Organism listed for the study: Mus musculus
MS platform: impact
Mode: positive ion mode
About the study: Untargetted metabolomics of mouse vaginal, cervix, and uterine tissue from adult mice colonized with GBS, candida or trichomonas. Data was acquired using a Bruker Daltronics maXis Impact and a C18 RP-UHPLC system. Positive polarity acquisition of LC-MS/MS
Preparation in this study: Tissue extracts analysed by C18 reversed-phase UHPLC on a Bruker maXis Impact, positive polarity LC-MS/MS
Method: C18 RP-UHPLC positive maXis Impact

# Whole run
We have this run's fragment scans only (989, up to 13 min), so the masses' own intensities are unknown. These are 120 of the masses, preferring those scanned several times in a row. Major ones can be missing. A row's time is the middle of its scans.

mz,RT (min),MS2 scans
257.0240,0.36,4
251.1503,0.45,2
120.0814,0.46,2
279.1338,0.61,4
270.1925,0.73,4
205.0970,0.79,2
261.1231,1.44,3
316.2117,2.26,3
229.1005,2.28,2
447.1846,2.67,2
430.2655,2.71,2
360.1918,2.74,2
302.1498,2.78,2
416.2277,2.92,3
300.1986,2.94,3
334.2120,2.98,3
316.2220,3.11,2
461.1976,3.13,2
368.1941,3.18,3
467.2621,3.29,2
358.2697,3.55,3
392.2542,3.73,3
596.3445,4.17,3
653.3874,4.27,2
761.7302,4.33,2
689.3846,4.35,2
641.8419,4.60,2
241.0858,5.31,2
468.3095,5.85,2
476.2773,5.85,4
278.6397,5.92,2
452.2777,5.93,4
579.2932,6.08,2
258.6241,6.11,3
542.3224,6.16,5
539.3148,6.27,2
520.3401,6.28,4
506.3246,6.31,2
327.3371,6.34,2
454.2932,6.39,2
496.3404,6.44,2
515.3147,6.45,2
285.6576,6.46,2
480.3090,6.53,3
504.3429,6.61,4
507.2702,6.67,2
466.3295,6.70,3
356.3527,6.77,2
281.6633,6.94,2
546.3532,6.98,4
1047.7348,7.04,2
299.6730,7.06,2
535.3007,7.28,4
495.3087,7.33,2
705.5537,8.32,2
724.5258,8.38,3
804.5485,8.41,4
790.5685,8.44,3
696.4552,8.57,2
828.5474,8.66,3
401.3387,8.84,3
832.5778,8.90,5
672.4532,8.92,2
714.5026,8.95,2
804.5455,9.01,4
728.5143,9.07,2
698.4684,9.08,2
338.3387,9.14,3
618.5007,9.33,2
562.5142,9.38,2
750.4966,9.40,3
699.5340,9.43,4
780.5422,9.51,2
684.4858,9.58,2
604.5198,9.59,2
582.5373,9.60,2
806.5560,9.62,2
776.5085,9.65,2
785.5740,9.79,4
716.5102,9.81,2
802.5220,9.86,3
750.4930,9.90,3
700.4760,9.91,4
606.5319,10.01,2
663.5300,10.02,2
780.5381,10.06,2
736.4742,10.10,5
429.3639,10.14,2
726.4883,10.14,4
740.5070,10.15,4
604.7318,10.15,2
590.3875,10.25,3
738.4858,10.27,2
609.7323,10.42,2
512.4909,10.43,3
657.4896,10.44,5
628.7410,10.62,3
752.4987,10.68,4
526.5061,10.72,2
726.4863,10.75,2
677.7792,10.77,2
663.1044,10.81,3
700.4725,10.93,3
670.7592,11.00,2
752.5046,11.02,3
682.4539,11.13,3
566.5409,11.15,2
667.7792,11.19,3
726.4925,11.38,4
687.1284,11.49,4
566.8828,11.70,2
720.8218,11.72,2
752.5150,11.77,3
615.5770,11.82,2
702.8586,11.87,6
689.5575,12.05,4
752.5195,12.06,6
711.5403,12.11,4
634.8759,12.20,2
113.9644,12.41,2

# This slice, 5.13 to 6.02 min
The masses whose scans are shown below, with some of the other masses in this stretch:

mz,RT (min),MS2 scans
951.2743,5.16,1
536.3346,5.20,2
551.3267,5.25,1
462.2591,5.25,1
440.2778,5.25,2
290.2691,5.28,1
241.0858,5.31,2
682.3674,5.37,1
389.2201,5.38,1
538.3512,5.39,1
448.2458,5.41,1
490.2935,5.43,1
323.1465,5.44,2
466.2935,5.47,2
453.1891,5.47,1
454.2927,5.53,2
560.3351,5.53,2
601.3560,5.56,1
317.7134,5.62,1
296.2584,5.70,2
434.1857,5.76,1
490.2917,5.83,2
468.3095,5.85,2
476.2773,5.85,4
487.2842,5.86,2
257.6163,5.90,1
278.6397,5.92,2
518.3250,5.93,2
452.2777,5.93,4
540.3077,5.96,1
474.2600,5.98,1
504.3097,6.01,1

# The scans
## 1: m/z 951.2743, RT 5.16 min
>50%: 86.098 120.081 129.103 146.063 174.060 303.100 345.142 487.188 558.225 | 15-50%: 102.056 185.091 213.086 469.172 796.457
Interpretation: By mass alone: 129.103 C6H13N2O+, 120.081 C8H10N+. Commonly read as 120.081 (phenylalanine immonium), though other structures fit. No confident formula. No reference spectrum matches.

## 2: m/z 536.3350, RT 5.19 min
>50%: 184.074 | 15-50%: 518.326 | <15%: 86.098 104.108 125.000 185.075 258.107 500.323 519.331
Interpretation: Likely formula C26H50NO8P ([M+H]+, ion C26H51NO8P+). Class: Glycerophospholipids.
Annotated peaks: 104.108: C5H14NO+; 125.000: C2H6O4P+; 518.326: C26H49NO7P+

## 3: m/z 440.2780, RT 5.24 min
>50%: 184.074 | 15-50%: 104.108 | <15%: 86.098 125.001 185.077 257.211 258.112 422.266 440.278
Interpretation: [M+H]+ of LPC 12:0, C20H42NO7P (rule-based lipid annotation).
Annotated peaks: 104.108: C5H14NO+; 125.001: C2H6O4P+; 257.211: C15H29O3+; 440.278: precursor

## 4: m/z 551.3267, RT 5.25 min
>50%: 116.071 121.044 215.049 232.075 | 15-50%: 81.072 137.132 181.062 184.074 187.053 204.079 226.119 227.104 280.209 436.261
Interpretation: By mass alone: 116.071 C5H10NO2+. No confident formula. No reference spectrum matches.

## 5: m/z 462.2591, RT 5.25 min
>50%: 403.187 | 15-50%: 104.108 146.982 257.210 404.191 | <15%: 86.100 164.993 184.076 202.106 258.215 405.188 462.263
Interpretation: Comes out with scan 3, and together they fit one molecule, C20H42NO7P, as [M+H]+ there and [M+Na]+ here. Likely the lipid LPC 12:0 (C20H42NO7P, [M+Na]+). Another ion of the same compound would help confirm this.
Annotated peaks: 104.108: C5H14NO+; 146.982: C2H5NaO4P+; 403.187: C17H33NaO7P+; 462.263: precursor

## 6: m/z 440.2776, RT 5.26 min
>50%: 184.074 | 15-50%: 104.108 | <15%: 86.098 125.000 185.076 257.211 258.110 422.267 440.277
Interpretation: Fragments are those of a lysophosphatidylcholine. Mass fits LPC 12:0, C20H42NO7P, as [M+H]+.
Annotated peaks: 104.108: C5H14NO+; 125.000: C2H6O4P+; 257.211: C15H29O3+; 440.277: precursor

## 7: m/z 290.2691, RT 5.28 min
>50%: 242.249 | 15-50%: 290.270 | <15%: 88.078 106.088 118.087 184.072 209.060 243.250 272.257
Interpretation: Best ion formula, uncertain: C16H36NO3+.
Annotated peaks: 106.088: C4H12NO2+; 118.087: C5H12NO2+; 242.249: C15H32NO+; 290.270: precursor
Possible structures for C16H36NO3 [M]+ (probability): dodecyl-hydroxy-bis(2-hydroxyethyl)azanium, CCCCCCCCCCCC[N+](O)(CCO)CCO 43%; other 57%

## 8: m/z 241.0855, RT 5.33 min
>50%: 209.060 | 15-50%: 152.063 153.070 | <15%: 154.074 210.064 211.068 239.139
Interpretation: [M+H]+ of Methyl 2-benzoylbenzoate (C15H12O3); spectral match. c1cccc(C(=O)c2ccccc2C(=O)OC)c1.
Annotated peaks: 152.063: C12H8+•; 153.070: C12H9+; 209.060: C14H9O2+

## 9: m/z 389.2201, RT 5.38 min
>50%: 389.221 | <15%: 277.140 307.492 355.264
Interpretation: Best ion formula, uncertain: C21H25N8+. A better scan would help confirm this.

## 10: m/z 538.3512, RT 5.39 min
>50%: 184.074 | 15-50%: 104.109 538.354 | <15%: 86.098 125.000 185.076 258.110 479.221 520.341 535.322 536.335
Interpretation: Likely formula C26H52NO8P ([M+H]+, ion C26H53NO8P+). Class: Glycerophospholipids.
Annotated peaks: 125.000: C2H6O4P+; 258.110: C8H21NO6P+; 520.341: C26H51NO7P+; 538.354: precursor

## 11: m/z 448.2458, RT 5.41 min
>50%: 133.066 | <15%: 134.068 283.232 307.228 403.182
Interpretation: Best ion formula, uncertain: C24H30N7O2+.
Annotated peaks: 133.066: C9H9O+

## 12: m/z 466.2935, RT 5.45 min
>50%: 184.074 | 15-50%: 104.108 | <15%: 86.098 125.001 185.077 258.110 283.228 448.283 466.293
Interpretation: lysophosphatidylcholine; LPC 14:1; C22H44NO7P; [M+H]+. Double-bond position and branching are not determined.
Annotated peaks: 104.108: C5H14NO+; 125.001: C2H6O4P+; 283.228: C17H31O3+; 466.293: precursor

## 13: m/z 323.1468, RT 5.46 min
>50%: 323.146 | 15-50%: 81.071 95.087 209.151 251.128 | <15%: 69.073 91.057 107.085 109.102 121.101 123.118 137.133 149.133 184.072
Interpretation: Best ion formula, uncertain: C15H24NaO6+. A better scan would help confirm this.

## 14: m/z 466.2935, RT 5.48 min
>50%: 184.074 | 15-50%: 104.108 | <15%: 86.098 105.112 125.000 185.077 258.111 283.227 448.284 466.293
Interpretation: lysophosphatidylcholine; LPC 14:1; C22H44NO7P; [M+H]+. The chain is known only by its carbons and double bonds.
Annotated peaks: 104.108: C5H14NO+; 125.000: C2H6O4P+; 283.227: C17H31O3+; 466.293: precursor

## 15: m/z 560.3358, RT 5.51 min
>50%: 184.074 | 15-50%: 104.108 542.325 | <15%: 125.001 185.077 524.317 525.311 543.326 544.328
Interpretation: Likely formula C28H50NO8P ([M+H]+, ion C28H51NO8P+). Class: Glycerophospholipids.
Annotated peaks: 104.108: C5H14NO+; 542.325: C28H49NO7P+

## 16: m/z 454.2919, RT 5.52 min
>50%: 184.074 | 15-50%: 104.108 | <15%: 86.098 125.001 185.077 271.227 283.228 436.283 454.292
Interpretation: Lipid: LPC 13:0 (C21H44NO7P, [M+H]+).
Annotated peaks: 104.108: C5H14NO+; 125.001: C2H6O4P+; 271.227: C16H31O3+; 283.228: C17H31O3+; 454.292: precursor

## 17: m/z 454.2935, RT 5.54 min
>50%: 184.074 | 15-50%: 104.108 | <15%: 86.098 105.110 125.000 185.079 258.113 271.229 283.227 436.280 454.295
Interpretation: [M+H]+ of LPC 13:0, C21H44NO7P (rule-based lipid annotation). Branching and the place of the chain on the backbone are not determined.
Annotated peaks: 86.098: C5H12N+; 104.108: C5H14NO+; 125.000: C2H6O4P+; 271.229: C16H31O3+; 454.295: precursor

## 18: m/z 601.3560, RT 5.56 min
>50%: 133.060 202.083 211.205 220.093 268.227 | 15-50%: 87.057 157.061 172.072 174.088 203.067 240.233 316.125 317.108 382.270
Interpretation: By mass alone: 174.088 C6H12N3O3+, 172.072 C6H10N3O3+, 157.061 C6H9N2O3+. Ranked ion formulas (unconfirmed): C27H49N6O9+ 0.33. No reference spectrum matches.

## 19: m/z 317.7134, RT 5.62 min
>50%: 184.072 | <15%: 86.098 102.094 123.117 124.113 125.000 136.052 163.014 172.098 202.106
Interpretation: No confident formula. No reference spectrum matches.

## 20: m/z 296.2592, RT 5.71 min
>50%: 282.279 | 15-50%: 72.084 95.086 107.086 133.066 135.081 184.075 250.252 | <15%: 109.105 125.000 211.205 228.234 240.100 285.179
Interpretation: Best ion formula, uncertain: C18H34NO2+. Some main peaks are unassigned, so the spectrum may be mixed.

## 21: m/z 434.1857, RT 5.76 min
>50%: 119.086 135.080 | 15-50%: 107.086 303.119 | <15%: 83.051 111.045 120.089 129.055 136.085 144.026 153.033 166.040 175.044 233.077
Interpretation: By mass alone: 129.055 C6H9O3+, 119.086 C9H11+, 111.045 C6H7O2+, 107.086 C8H11+. No confident formula. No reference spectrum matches.

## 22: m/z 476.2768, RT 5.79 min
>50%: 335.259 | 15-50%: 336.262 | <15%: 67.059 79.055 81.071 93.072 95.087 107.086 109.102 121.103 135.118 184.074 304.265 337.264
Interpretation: The ion is C23H43NO7P+. Class: Glycerophospholipids.
Annotated peaks: 95.087: C7H11+; 304.265: C20H34NO+; 335.259: C21H35O3+

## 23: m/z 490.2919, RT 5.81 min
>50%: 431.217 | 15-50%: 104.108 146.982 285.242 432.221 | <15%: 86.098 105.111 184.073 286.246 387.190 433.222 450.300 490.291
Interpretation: Level 3: C22H46NO7P | [M+Na]+ | LPC 14:0 or isomer. Branching and the place of the chain on the backbone are not determined. Class: lysophosphatidylcholine.
Annotated peaks: 86.098: C5H12N+; 104.108: C5H14NO+; 146.982: C2H5NaO4P+; 285.242: C17H33O3+; 431.217: C19H37NaO7P+; 490.291: precursor

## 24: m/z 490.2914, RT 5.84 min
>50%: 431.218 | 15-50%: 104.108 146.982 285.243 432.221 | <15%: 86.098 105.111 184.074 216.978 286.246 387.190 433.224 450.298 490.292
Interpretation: Tentative: LPC 14:0 (C22H46NO7P, [M+Na]+). Class: lysophosphatidylcholine.
Annotated peaks: 104.108: C5H14NO+; 146.982: C2H5NaO4P+; 285.243: C17H33O3+; 431.218: C19H37NaO7P+; 490.292: precursor

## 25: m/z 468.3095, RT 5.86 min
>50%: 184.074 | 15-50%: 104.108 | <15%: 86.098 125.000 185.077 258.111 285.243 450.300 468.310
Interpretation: Elutes with scan 23, and the two masses fit one molecule, C22H46NO7P, as [M+Na]+ there and [M+H]+ here. [M+H]+ of LPC 14:0, C22H46NO7P (rule-based lipid annotation).
Annotated peaks: 104.108: C5H14NO+; 125.000: C2H6O4P+; 285.243: C17H33O3+; 468.310: precursor

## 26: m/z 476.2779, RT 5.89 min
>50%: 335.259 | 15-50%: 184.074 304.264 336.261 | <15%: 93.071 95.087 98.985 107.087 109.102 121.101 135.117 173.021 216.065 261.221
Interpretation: The ion is C23H43NO7P+. Class: Glycerophospholipids.
Annotated peaks: 93.071: C7H9+; 95.087: C7H11+; 98.985: H4O4P+; 107.087: C8H11+; 109.102: C8H13+; 121.101: C9H13+; 135.117: C10H15+; 173.021: C3H10O6P+; 216.065: C5H15NO6P+; 261.221: C18H29O+; 304.264: C20H34NO+; 335.259: C21H35O3+

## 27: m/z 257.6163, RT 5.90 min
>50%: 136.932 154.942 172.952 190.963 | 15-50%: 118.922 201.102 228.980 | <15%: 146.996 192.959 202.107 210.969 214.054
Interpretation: Likely inorganic or metal-containing ion.

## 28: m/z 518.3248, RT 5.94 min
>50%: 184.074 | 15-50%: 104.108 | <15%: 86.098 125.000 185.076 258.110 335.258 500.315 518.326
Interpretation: Lipid: LPC 18:3 (C26H48NO7P, [M+H]+). Double-bond position and branching are not determined.
Annotated peaks: 104.108: C5H14NO+; 125.000: C2H6O4P+; 518.326: precursor

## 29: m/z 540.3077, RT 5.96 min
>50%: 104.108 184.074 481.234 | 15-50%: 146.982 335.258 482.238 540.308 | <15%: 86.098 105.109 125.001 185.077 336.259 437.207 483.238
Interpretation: Elutes with scan 28, and the two masses fit one molecule, C26H48NO7P, as [M+H]+ there and [M+Na]+ here. Lipid LPC 18:3 (C26H48NO7P, [M+Na]+); chains and positions are not fixed.
Annotated peaks: 104.108: C5H14NO+; 146.982: C2H5NaO4P+; 481.234: C23H39NaO7P+; 540.308: precursor

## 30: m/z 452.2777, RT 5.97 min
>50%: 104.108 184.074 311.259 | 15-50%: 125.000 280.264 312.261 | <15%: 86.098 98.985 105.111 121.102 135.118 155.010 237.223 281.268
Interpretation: The ion is C21H43NO7P+. Class: Glycerophospholipids.
Annotated peaks: 98.985: H4O4P+; 104.108: C5H14NO+; 125.000: C2H6O4P+; 280.264: C18H34NO+; 311.259: C19H35O3+

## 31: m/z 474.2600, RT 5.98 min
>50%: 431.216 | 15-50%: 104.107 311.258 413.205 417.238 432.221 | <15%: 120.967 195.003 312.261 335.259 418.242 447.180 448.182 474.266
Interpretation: Likely formula C21H42NO7P ([M+Na]+, ion C21H42NNaO7P+). Class: Glycerophospholipids.
Annotated peaks: 104.107: C5H14NO+; 195.003: C3H9NaO6P+; 417.238: C19H39NaO6P+; 431.216: C19H37NaO7P+; 474.266: precursor

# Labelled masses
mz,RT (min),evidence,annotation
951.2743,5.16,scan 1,unknown
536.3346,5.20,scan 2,probably C26H50NO8P [M+H]+
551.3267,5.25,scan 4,unknown
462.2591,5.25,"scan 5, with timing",probably [M+Na]+ of the molecule that gives 440.2778 (LPC 12:0)
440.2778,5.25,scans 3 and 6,"LPC 12:0, C20H42NO7P [M+H]+"
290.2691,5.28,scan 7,tentatively C16H36NO3+
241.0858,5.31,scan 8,"putatively Methyl 2-benzoylbenzoate, C15H12O3 [M+H]+, usually a lab contaminant"
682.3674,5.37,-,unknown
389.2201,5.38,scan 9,tentatively C21H25N8+
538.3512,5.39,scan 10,probably C26H52NO8P [M+H]+
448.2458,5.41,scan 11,tentatively C24H30N7O2+
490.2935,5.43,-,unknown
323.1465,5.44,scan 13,tentatively C15H24NaO6+
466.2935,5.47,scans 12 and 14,"LPC 14:1, C22H44NO7P [M+H]+"
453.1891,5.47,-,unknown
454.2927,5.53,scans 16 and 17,"LPC 13:0, C21H44NO7P [M+H]+"
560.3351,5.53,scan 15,probably C28H50NO8P [M+H]+
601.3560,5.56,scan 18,unknown
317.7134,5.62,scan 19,unknown
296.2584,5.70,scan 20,tentatively C18H34NO2+ (the spectrum may be mixed)
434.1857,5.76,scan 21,unknown
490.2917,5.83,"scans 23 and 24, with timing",probably [M+Na]+ of the molecule that gives 468.3095 (LPC 14:0)
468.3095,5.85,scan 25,"LPC 14:0, C22H46NO7P [M+H]+"
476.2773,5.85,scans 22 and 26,C23H43NO7P+
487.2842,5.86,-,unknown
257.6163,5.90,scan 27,probably an inorganic or metal-containing ion
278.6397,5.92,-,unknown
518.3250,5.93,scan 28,"LPC 18:3, C26H48NO7P [M+H]+"
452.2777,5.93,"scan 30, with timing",probably [M+H]+ of the molecule that gives 474.2600 (C21H42NO7P)
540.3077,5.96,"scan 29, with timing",probably [M+Na]+ of the molecule that gives 518.3250 (LPC 18:3)
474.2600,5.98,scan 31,probably C21H42NO7P [M+Na]+
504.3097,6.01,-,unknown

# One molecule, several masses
- At 5.25 min, 2 masses probably come from one molecule, LPC 12:0 (C20H42NO7P): 440.2778 [M+H]+ and 462.2591 [M+Na]+.
- At 5.85 min, 2 masses probably come from one molecule, LPC 14:0 (C22H46NO7P): 468.3095 [M+H]+ and 490.2917 [M+Na]+.
- At 5.93 min, 2 masses probably come from one molecule, LPC 18:3 (C26H48NO7P): 518.3250 [M+H]+ and 540.3077 [M+Na]+.
- At 5.98 min, 2 masses probably come from one molecule, C21H42NO7P: 474.2600 [M+Na]+ and 452.2777 [M+H]+.